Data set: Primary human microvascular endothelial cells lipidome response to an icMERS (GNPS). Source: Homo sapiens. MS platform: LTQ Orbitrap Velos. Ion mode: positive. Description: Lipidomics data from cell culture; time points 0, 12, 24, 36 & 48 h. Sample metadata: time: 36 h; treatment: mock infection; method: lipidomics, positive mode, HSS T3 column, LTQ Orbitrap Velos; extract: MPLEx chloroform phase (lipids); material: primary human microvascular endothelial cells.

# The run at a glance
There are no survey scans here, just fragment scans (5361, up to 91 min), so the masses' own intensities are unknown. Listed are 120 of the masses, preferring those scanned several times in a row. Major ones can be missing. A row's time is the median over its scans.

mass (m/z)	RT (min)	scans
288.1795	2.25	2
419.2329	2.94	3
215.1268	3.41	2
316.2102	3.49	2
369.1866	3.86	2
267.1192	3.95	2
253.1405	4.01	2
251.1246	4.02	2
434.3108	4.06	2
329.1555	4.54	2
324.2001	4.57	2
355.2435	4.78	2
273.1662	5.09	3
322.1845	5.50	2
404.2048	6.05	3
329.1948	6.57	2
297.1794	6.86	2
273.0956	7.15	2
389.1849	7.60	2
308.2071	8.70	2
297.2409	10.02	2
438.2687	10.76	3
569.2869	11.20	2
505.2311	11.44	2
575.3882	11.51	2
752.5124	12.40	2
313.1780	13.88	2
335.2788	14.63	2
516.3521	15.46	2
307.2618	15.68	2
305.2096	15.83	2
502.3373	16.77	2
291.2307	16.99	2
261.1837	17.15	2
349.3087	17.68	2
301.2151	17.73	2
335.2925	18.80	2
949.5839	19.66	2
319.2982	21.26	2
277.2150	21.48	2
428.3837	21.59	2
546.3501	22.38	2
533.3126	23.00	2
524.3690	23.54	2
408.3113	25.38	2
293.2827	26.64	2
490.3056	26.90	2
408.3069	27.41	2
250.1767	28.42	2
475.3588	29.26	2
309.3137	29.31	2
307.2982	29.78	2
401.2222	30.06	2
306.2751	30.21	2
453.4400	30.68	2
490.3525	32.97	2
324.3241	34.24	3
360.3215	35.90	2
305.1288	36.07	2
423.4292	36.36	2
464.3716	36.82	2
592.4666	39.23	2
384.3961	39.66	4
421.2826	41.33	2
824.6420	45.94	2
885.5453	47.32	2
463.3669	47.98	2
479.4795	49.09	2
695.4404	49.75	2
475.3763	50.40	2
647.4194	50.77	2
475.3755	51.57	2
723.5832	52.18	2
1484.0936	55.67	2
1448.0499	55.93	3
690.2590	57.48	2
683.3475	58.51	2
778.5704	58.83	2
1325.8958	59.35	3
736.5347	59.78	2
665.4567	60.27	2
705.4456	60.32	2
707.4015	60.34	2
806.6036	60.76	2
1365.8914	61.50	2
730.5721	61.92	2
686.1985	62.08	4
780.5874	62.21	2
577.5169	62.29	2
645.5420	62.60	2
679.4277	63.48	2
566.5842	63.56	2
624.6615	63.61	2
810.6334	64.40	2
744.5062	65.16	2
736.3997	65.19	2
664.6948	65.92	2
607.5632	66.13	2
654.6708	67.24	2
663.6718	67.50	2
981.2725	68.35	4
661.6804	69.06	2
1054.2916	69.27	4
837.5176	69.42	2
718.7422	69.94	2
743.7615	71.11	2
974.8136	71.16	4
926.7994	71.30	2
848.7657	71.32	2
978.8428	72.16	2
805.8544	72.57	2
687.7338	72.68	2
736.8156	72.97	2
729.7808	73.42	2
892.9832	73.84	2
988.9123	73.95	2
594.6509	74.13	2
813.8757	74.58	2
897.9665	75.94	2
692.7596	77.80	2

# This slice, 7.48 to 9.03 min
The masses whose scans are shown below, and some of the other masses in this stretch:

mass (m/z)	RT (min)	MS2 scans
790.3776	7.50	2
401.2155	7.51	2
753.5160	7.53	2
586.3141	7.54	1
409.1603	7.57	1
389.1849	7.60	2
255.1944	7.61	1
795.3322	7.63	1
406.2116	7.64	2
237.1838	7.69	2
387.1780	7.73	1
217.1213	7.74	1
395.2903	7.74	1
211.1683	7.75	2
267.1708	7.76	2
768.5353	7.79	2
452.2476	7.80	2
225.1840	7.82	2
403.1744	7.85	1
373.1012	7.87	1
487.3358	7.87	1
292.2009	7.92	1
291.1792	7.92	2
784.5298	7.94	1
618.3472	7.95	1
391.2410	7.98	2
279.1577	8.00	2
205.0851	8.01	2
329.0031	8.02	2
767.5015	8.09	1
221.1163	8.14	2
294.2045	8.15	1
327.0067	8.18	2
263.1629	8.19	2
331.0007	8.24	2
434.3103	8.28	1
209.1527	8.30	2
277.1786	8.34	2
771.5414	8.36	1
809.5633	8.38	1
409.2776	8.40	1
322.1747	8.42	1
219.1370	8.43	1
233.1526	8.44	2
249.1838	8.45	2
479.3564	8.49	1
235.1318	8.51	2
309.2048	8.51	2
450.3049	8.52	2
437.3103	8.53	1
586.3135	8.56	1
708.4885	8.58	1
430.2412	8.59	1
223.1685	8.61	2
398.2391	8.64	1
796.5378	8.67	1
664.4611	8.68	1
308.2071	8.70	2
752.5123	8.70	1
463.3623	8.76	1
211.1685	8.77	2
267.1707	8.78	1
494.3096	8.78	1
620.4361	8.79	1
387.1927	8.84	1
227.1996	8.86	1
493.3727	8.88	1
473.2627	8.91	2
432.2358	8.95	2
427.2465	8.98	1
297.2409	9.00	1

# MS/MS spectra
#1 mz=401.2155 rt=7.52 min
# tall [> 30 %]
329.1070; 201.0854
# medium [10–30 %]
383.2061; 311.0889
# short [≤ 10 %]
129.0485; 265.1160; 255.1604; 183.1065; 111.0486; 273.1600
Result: Composition C20H33O8+; not identified further. This scan alone may not settle the call. Much of the strong signal is not assigned to this ion.

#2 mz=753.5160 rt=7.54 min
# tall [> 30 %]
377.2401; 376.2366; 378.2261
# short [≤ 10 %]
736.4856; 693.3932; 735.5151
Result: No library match. Ranked ion formulas (unconfirmed): C41H74N2O8P+, score 0.14.

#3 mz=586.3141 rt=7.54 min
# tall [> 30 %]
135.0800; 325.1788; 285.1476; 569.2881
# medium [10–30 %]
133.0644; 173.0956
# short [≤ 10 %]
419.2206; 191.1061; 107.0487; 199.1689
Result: Tentatively CC(C)(c1ccc(O)cc1)c1ccc(OCC(O)COc2ccc(C(C)(C)c3ccc(OCC4CO4)cc3)cc2)cc1 or a related isomer (C36H40O6, [M+NH4]+). Confidence 0.50.
Fragment ions:
- 569.2881 C36H41O6+ (loss of NH3)
- 419.2206 C27H31O4+
- 325.1788 C21H25O3+
- 285.1476 C18H21O3+
- 199.1689 C12H23O2+
- 191.1061 C12H15O2+
- 173.0956 C12H13O+
- 135.0800 C9H11O+
- 133.0644 C9H9O+
- 107.0487 C7H7O+
Possible structures for C36H40O6 [M+NH4]+ (probability):
- CC(C)(c1ccc(O)cc1)c1ccc(OCC(O)COc2ccc(C(C)(C)c3ccc(OCC4CO4)cc3)cc2)cc1: 0.39
- CC1(C)c2ccc(cc2)OCC(O)COc2ccc(cc2)C(C)(C)c2ccc(cc2)OCC(O)COc2ccc1cc2: 0.32
- other: 0.29

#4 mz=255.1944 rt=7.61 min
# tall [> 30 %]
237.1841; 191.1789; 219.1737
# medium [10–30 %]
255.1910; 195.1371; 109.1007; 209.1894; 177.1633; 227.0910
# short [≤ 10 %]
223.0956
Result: C15H27O3+; most likely C15H26O3 as [M+H]+. No structure assigned. Confidence 0.92.
Fragment ions:
- 237.1841 C15H25O2+ (loss of H2O)
- 219.1737 C15H23O+ (loss of 2 H2O)
- 209.1894 C14H25O+ (loss of CH2O2)
- 195.1371 C12H19O2+ (loss of C3H8O)
- 191.1789 C14H23+ (loss of CH2O2 + H2O)
- 177.1633 C13H21+ (loss of C2H6O3)
- 109.1007 C8H13+

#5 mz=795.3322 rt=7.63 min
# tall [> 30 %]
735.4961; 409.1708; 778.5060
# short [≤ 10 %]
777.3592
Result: Ion formula probably C44H52NaO12+. Much of the strong signal is not assigned to this ion.

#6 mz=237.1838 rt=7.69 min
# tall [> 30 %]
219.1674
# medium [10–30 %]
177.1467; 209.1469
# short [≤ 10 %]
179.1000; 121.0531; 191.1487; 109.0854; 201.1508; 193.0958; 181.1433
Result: Elutes with scan 4, and together they fit one molecule, C15H26O3, as [M+H]+ there and [M+H-H2O]+ here. So this ion is probably C15H25O2+.

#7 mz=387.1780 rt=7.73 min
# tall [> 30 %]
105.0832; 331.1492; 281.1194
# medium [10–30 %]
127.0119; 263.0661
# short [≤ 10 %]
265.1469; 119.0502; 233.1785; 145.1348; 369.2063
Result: Ion formula probably C22H27O6+. This scan alone may not settle the call. Much of the strong signal is not assigned to this ion.

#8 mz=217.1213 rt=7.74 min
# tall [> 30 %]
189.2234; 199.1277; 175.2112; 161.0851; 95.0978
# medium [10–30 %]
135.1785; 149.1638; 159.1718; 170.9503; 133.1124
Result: Composition C14H17O2+; not identified further. This scan alone may not settle the call. Much of the strong signal is not assigned to this ion.

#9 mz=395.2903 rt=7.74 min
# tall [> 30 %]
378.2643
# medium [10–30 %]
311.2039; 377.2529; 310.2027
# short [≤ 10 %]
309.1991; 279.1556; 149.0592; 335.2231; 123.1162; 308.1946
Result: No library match. Ranked ion formulas (unconfirmed): C22H39N2O4+, score 0.58. If right, neutral C22H38N2O4, [M+H]+. If C22H39N2O4+: peaks explained: 378.2643 C22H36NO4+, 149.0592 C9H9O2+. Precursor loses NH3 to 378.2643.

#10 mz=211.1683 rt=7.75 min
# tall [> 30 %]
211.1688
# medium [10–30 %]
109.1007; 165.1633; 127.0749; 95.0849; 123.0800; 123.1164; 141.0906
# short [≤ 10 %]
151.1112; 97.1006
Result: C13H23O2+; most likely C13H22O2 as [M+H]+. No structure assigned. Confidence 0.98.
Fragment ions:
- 211.1688 C13H23O2+ precursor
- 165.1633 C12H21+ (loss of CH2O2)
- 151.1112 C10H15O+ (loss of C3H8O)
- 141.0906 C8H13O2+ (loss of C5H10)
- 127.0749 C7H11O2+ (loss of C6H12)
- 123.1164 C9H15+ (loss of C4H8O2)
- 123.0800 C8H11O+ (loss of C5H12O)
- 109.1007 C8H13+
- 97.1006 C7H13+
- 95.0849 C7H11+
Possible structures for C13H22O2 [M+H]+ (probability):
- 2-heptyl-3,4-dimethyl-2H-furan-5-one, CCCCCCCC1OC(=O)C(C)=C1C: 0.17
- 5-methyl-3-(5-methylheptyl)furan-2(5H)-one, CCC(C)CCCCC1=CC(C)OC1=O: 0.04
- 3-nonylideneoxolan-2-one, CCCCCCCCC=C1CCOC1=O: 0.03
- other: 0.76

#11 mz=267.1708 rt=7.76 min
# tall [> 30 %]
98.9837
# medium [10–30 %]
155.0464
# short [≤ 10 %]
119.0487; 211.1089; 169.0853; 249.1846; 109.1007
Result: [M+H]+ of C12H27O4P, probably Tributyl phosphate, CCCCOP(=O)(OCCCC)OCCCC. Confidence 0.90.
Fragment ions:
- 211.1089 C8H20O4P+ from *OP(=O)(OCCCC)OCCCC
- 155.0464 C4H12O4P+
- 98.9837 H4O4P+
Possible structures for C12H27O4P [M+H]+ (probability):
- Tributyl phosphate, CCCCOP(=O)(OCCCC)OCCCC: 0.90
- other: 0.10

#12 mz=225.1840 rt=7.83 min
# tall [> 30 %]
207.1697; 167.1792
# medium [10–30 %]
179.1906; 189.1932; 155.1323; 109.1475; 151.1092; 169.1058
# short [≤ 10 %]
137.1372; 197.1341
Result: Ion formula probably C14H25O2+.

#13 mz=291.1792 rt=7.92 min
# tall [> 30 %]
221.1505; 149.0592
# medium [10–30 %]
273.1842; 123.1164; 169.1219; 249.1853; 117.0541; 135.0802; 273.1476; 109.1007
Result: Ion formula probably C14H27O6+. This spectrum alone may not be enough to confirm it. Confidence 0.54.
Fragment ions:
- 169.1219 C10H17O2+
- 149.0592 C9H9O2+
- 135.0802 C9H11O+
- 123.1164 C9H15+
- 117.0541 C5H9O3+
- 109.1007 C8H13+

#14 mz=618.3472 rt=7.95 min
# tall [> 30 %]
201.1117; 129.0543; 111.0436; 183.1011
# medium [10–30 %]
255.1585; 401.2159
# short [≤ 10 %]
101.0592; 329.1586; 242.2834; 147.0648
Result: [M+NH4]+ of C30H48O12, probably (AA-BD)3 cyclic, O=C1CCCCC(=O)OCCCCOC(=O)CCCCC(=O)OCCCCOC(=O)CCCCC(=O)OCCCCO1. Confidence 0.82.
Fragment ions:
- 401.2159 C20H33O8+
- 329.1586 C16H25O7+
- 255.1585 C14H23O4+
- 242.2834 C16H36N+
- 201.1117 C10H17O4+
- 183.1011 C10H15O3+
- 147.0648 C6H11O4+
- 129.0543 C6H9O3+
- 111.0436 C6H7O2+
- 101.0592 C5H9O2+
Possible structures for C30H48O12 [M+NH4]+ (probability):
- (AA-BD)3 cyclic, O=C1CCCCC(=O)OCCCCOC(=O)CCCCC(=O)OCCCCOC(=O)CCCCC(=O)OCCCCO1: 0.82
- other: 0.18

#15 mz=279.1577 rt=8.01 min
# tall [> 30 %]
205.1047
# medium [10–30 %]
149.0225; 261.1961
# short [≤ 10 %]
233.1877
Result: Composition C16H23O4+; not identified further. This scan alone may not settle the call. Much of the strong signal is not assigned to this ion.

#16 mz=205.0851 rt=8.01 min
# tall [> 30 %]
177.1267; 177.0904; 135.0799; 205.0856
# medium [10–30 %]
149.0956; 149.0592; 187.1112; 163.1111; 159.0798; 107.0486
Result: Ion formula probably C12H13O3+. Confidence 0.71.
Fragment ions:
- 205.0856 C12H13O3+ precursor
- 177.0904 C11H13O2+ (loss of CO)
- 159.0798 C11H11O+ (loss of CH2O2)
- 149.0956 C10H13O+ (loss of C2O2)
- 149.0592 C9H9O2+ (loss of C3H4O)
- 135.0799 C9H11O+ (loss of C3H2O2)
- 107.0486 C7H7O+ (loss of C5H6O2)

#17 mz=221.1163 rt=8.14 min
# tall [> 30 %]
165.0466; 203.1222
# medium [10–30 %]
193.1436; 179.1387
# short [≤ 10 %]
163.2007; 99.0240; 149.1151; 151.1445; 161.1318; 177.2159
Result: Ion formula probably C13H17O3+. This scan alone may not settle the call. Much of the strong signal is not assigned to this ion.

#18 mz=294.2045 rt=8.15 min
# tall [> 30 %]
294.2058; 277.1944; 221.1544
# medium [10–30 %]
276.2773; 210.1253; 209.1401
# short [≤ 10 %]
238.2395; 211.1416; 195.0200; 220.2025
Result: C17H28NO3+; most likely C17H27NO3 as [M+H]+. No structure assigned.

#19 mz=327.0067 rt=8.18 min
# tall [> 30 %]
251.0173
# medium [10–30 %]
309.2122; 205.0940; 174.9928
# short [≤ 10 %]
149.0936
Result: Ion formula probably C9H19Cl3O4P+. This scan alone may not settle the call. Much of the strong signal is not assigned to this ion.

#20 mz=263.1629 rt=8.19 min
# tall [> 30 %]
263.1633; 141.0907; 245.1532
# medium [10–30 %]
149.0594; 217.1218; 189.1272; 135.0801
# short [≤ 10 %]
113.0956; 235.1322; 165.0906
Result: Composition C16H23O3+; not identified further. Confidence 1.00.
Fragment ions:
- 263.1633 C16H23O3+ precursor
- 245.1532 C16H21O2+ (loss of H2O)
- 235.1322 C14H19O3+ (loss of C2H4)
- 217.1218 C14H17O2+ (loss of C2H6O)
- 189.1272 C13H17O+ (loss of C3H6O2)
- 165.0906 C10H13O2+ (loss of C6H10O)
- 149.0594 C9H9O2+
- 141.0907 C8H13O2+
- 135.0801 C9H11O+
- 113.0956 C7H13O+

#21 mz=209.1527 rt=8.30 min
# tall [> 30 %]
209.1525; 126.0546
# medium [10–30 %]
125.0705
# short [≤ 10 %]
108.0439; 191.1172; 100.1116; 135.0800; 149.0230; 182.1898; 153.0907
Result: C13H21O2+; most likely C13H20O2 as [M+H]+. No structure assigned.

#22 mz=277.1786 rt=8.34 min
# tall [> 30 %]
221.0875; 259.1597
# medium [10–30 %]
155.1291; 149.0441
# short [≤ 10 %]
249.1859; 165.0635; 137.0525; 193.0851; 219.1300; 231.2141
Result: Composition C17H25O3+; not identified further. This scan alone may not settle the call. Much of the strong signal is not assigned to this ion.

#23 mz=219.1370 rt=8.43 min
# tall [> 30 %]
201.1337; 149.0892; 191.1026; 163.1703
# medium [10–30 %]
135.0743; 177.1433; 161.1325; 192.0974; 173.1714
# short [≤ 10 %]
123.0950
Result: Ion formula probably C14H19O2+. This scan alone may not settle the call. Much of the strong signal is not assigned to this ion.

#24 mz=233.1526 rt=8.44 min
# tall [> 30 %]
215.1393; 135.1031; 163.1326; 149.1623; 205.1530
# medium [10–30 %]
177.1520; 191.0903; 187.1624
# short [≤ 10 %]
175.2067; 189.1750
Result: Composition C15H21O2+; not identified further. This scan alone may not settle the call. Much of the strong signal is not assigned to this ion.

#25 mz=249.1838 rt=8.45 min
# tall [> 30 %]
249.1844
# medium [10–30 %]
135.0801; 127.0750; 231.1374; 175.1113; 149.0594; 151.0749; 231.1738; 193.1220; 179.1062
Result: C16H25O2+; most likely C16H24O2 as [M+H]+. No structure assigned. Confidence 0.95.
Fragment ions:
- 249.1844 C16H25O2+ precursor
- 231.1738 C16H23O+ (loss of H2O)
- 193.1220 C12H17O2+ (loss of C4H8)
- 179.1062 C11H15O2+ (loss of C5H10)
- 175.1113 C12H15O+ (loss of C4H10O)
- 151.0749 C9H11O2+ (loss of C7H14)
- 149.0594 C9H9O2+
- 135.0801 C9H11O+
- 127.0750 C7H11O2+

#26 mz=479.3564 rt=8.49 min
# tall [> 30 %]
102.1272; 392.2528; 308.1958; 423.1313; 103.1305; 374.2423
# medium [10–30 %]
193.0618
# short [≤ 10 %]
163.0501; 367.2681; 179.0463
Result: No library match. Ranked ion formulas (unconfirmed): C26H47N4O4+, score 0.27. By mass alone: 102.1272 C6H16N+.

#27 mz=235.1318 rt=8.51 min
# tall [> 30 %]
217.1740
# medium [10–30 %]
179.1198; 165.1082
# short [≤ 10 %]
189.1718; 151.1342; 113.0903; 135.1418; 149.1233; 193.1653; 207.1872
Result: Composition C14H19O3+; not identified further. This scan alone may not settle the call. Much of the strong signal is not assigned to this ion.

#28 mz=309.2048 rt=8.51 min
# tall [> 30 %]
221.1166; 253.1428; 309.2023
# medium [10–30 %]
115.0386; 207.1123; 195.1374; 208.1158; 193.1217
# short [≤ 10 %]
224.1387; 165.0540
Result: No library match. Ranked ion formulas (unconfirmed): C18H29O4+, score 0.83. If C18H29O4+: fragments: 253.1428 C14H21O4+, 221.1166 C13H17O3+, 195.1374 C12H19O2+, 193.1217 C12H17O2+, 165.0540 C9H9O3+, 115.0386 C5H7O3+. Precursor loses C4H8 to 253.1428.

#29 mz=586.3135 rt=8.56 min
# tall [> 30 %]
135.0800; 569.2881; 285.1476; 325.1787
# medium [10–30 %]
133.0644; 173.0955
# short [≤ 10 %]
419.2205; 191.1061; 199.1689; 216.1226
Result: Composition C36H44NO6+; not identified further. Confidence 0.98.
Fragment ions:
- 569.2881 C36H41O6+ (loss of NH3)
- 419.2205 C27H31O4+
- 325.1787 C21H25O3+
- 285.1476 C18H21O3+
- 199.1689 C12H23O2+
- 191.1061 C12H15O2+
- 173.0955 C12H13O+
- 135.0800 C9H11O+
- 133.0644 C9H9O+

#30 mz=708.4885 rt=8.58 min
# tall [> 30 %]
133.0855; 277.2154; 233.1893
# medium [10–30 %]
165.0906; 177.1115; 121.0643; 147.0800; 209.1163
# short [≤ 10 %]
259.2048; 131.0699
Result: C36H70NO12+; most likely C36H66O12 as [M+NH4]+. No structure assigned. Confidence 0.90.
Fragment ions:
- 277.2154 C18H29O2+
- 259.2048 C18H27O+
- 233.1893 C16H25O+
- 209.1163 C12H17O3+
- 177.1115 C8H17O4+
- 165.0906 C10H13O2+
- 147.0800 C10H11O+
- 133.0855 C6H13O3+
- 131.0699 C6H11O3+
- 121.0643 C8H9O+
Possible structures for C36H66O12 [M+NH4]+ (probability):
- Octoxynol-11, CC(C)(C)CC(C)(C)c1ccc(OCCOCCOCCOCCOCCOCCOCCOCCOCCOCCOCCO)cc1: 0.44
- CCCCCCCCc1ccc(OCCOCCOCCOCCOCCOCCOCCOCCOCCOCCOCCO)cc1: 0.20
- other: 0.36

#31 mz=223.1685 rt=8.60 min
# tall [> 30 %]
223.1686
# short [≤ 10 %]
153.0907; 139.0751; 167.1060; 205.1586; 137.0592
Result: Composition C14H23O2+; not identified further. Confidence 1.00.
Fragment ions:
- 223.1686 C14H23O2+ precursor
- 205.1586 C14H21O+ (loss of H2O)
- 167.1060 C10H15O2+ (loss of C4H8)
- 153.0907 C9H13O2+ (loss of C5H10)
- 139.0751 C8H11O2+ (loss of C6H12)
- 137.0592 C8H9O2+ (loss of C6H14)

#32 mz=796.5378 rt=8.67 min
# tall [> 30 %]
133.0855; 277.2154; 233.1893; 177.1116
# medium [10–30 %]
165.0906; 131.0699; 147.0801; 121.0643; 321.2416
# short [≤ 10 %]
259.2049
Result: C40H78NO14+; most likely C40H74O14 as [M+NH4]+. No structure assigned. Confidence 0.92.
Fragment ions:
- 321.2416 C20H33O3+
- 277.2154 C18H29O2+
- 259.2049 C18H27O+
- 233.1893 C16H25O+
- 177.1116 C8H17O4+
- 165.0906 C10H13O2+
- 147.0801 C10H11O+
- 133.0855 C6H13O3+
- 131.0699 C6H11O3+
- 121.0643 C8H9O+
Possible structures for C40H74O14 [M+NH4]+ (probability):
- Triton X-100.13, CC(C)(C)CC(C)(C)c1ccc(OCCOCCOCCOCCOCCOCCOCCOCCOCCOCCOCCOCCOCCO)cc1: 0.46
- CCCCCCCCc1ccc(OCCOCCOCCOCCOCCOCCOCCOCCOCCOCCOCCOCCOCCO)cc1: 0.13
- other: 0.41

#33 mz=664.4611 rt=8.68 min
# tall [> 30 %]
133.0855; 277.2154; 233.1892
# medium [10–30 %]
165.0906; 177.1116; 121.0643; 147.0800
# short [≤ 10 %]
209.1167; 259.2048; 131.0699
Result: C34H66NO11+; most likely C34H62O11 as [M+NH4]+. No structure assigned. Confidence 0.97.
Fragment ions:
- 277.2154 C18H29O2+
- 259.2048 C18H27O+
- 233.1892 C16H25O+
- 209.1167 C12H17O3+
- 177.1116 C8H17O4+
- 165.0906 C10H13O2+
- 147.0800 C10H11O+
- 133.0855 C6H13O3+
- 131.0699 C6H11O3+
- 121.0643 C8H9O+
Possible structures for C34H62O11 [M+NH4]+ (probability):
- Oxtoxynol-10, CC(C)(C)CC(C)(C)c1ccc(OCCOCCOCCOCCOCCOCCOCCOCCOCCOCCO)cc1: 0.47
- CCCCCCCCc1ccc(OCCOCCOCCOCCOCCOCCOCCOCCOCCOCCO)cc1: 0.09
- CCCCCC(C)(C)c1ccc(OCCOCCOCCOCCOCCOCCOCCOCCOCCOCCO)cc1: 0.03
- other: 0.41

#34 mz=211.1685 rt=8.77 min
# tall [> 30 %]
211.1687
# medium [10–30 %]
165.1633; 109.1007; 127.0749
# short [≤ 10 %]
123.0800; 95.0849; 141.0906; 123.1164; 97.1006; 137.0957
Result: C13H23O2+; most likely C13H22O2 as [M+H]+. No structure assigned. Confidence 0.98.
Fragment ions:
- 211.1687 C13H23O2+ precursor
- 165.1633 C12H21+ (loss of CH2O2)
- 141.0906 C8H13O2+ (loss of C5H10)
- 137.0957 C9H13O+ (loss of C4H10O)
- 127.0749 C7H11O2+ (loss of C6H12)
- 123.1164 C9H15+ (loss of C4H8O2)
- 123.0800 C8H11O+ (loss of C5H12O)
- 109.1007 C8H13+
- 97.1006 C7H13+
- 95.0849 C7H11+
Possible structures for C13H22O2 [M+H]+ (probability):
- 2-heptyl-3,4-dimethyl-2H-furan-5-one, CCCCCCCC1OC(=O)C(C)=C1C: 0.17
- 5-methyl-3-(5-methylheptyl)furan-2(5H)-one, CCC(C)CCCCC1=CC(C)OC1=O: 0.04
- 3-nonylideneoxolan-2-one, CCCCCCCCC=C1CCOC1=O: 0.03
- other: 0.76

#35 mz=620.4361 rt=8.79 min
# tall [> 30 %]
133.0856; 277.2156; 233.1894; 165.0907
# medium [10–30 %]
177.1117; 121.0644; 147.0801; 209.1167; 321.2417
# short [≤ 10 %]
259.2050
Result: C32H62NO10+; most likely C32H58O10 as [M+NH4]+. No structure assigned. Confidence 1.00. Class: Benzene and substituted derivatives.
Fragment ions:
- 321.2417 C20H33O3+
- 277.2156 C18H29O2+
- 259.2050 C18H27O+
- 233.1894 C16H25O+
- 209.1167 C12H17O3+
- 177.1117 C8H17O4+
- 165.0907 C10H13O2+
- 147.0801 C10H11O+
- 133.0856 C6H13O3+
- 121.0644 C8H9O+
Possible structures for C32H58O10 [M+NH4]+ (probability):
- Igepal CA, CC(C)(C)CC(C)(C)c1ccc(OCCOCCOCCOCCOCCOCCOCCOCCOCCO)cc1: 0.44
- CCCCCCCCc1ccc(OCCOCCOCCOCCOCCOCCOCCOCCOCCO)cc1: 0.14
- other: 0.42

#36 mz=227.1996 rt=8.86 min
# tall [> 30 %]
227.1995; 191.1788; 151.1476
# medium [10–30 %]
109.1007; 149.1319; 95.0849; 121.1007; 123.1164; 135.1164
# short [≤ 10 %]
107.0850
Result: Composition C14H27O2+; not identified further. Confidence 1.00.
Fragment ions:
- 227.1995 C14H27O2+ precursor
- 191.1788 C14H23+ (loss of 2 H2O)
- 151.1476 C11H19+ (loss of C3H8O2)
- 149.1319 C11H17+
- 123.1164 C9H15+
- 121.1007 C9H13+
- 109.1007 C8H13+
- 107.0850 C8H11+
- 95.0849 C7H11+

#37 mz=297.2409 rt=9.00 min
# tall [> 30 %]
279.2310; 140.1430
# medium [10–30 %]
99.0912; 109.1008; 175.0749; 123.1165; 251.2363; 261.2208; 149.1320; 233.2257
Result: Composition C18H33O3+; not identified further. Confidence 0.99.
Fragment ions:
- 279.2310 C18H31O2+ (loss of H2O)
- 261.2208 C18H29O+ (loss of 2 H2O)
- 251.2363 C17H31O+ (loss of CH2O2)
- 233.2257 C17H29+ (loss of CH2O2 + H2O)
- 149.1320 C11H17+
- 123.1165 C9H15+
- 109.1008 C8H13+

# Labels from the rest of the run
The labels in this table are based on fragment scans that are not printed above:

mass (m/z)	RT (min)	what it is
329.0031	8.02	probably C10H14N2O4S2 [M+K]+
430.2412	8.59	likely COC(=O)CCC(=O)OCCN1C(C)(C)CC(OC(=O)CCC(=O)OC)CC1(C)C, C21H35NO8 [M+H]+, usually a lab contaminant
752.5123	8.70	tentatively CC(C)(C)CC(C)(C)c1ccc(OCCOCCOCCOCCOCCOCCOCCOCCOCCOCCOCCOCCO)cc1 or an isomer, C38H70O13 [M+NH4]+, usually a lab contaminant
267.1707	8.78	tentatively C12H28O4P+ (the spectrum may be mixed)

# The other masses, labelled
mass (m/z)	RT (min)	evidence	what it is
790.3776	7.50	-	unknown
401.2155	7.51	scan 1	probably C20H33O8+ (the spectrum may be mixed)
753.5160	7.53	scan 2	unknown
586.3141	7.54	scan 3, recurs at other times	tentatively CC(C)(c1ccc(O)cc1)c1ccc(OCC(O)COc2ccc(C(C)(C)c3ccc(OCC4CO4)cc3)cc2)cc1 or an isomer, C36H40O6 [M+NH4]+, usually a lab contaminant (perhaps background, or a peak's tail)
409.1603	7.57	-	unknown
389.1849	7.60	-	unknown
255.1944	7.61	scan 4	probably C15H26O3 [M+H]+
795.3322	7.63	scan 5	tentatively C44H52NaO12+ (the spectrum may be mixed)
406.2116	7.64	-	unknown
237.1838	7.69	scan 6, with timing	probably [M+H-H2O]+ of the molecule that gives 255.1944 (C15H26O3)
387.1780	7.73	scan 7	tentatively C22H27O6+ (the spectrum may be mixed)
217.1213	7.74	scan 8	probably C14H17O2+ (the spectrum may be mixed)
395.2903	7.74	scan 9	unknown
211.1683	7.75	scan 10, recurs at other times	probably C13H22O2 [M+H]+ (perhaps background, or a peak's tail)
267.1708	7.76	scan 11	likely Tributyl phosphate, C12H27O4P [M+H]+, usually a lab contaminant
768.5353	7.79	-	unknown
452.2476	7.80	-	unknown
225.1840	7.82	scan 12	tentatively C14H25O2+
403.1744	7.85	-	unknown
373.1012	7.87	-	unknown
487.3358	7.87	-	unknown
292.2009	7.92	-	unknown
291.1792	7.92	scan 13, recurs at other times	tentatively C14H27O6+ (perhaps background, or a peak's tail)
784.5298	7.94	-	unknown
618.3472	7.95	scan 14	likely (AA-BD)3 cyclic, C30H48O12 [M+NH4]+, usually a lab contaminant
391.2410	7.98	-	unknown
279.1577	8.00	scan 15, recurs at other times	probably C16H23O4+ (the spectrum may be mixed) (perhaps background, or a peak's tail)
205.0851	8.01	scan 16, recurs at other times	tentatively C12H13O3+ (perhaps background, or a peak's tail)
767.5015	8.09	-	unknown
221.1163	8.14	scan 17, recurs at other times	tentatively C13H17O3+ (the spectrum may be mixed) (perhaps background, or a peak's tail)
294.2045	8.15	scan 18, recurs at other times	probably C17H27NO3 [M+H]+ (perhaps background, or a peak's tail)
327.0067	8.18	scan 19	tentatively C9H19Cl3O4P+ (the spectrum may be mixed)
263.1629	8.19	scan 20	C16H23O3+
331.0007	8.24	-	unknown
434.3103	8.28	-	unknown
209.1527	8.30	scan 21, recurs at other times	probably C13H20O2 [M+H]+ (perhaps background, or a peak's tail)
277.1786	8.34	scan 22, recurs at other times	probably C17H25O3+ (the spectrum may be mixed) (perhaps background, or a peak's tail)
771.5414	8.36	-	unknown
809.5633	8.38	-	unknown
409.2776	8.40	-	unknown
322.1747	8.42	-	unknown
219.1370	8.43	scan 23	tentatively C14H19O2+ (the spectrum may be mixed)
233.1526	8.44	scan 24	probably C15H21O2+ (the spectrum may be mixed)
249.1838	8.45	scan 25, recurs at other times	probably C16H24O2 [M+H]+ (perhaps background, or a peak's tail)
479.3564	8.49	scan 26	unknown
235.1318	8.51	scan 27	probably C14H19O3+ (the spectrum may be mixed)
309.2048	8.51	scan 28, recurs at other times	unknown (perhaps background, or a peak's tail)
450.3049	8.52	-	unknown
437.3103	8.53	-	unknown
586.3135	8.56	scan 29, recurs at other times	C36H44NO6+ (perhaps background, or a peak's tail)
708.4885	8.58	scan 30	probably C36H66O12 [M+NH4]+
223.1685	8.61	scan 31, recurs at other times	C14H23O2+ (perhaps background, or a peak's tail)
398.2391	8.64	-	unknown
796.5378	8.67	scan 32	probably C40H74O14 [M+NH4]+
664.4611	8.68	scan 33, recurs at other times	probably C34H62O11 [M+NH4]+ (perhaps background, or a peak's tail)
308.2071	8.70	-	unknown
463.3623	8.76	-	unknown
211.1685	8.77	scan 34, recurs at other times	probably C13H22O2 [M+H]+ (perhaps background, or a peak's tail)
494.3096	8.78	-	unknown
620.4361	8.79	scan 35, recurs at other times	probably C32H58O10 [M+NH4]+ (perhaps background, or a peak's tail)
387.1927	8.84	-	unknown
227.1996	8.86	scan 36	C14H27O2+
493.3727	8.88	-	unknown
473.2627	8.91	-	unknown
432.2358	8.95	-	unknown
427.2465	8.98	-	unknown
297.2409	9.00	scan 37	C18H33O3+

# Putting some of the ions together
- At 7.61 min, 2 masses probably come from one molecule, C15H26O3: 255.1944 [M+H]+ and 237.1838 [M+H-H2O]+.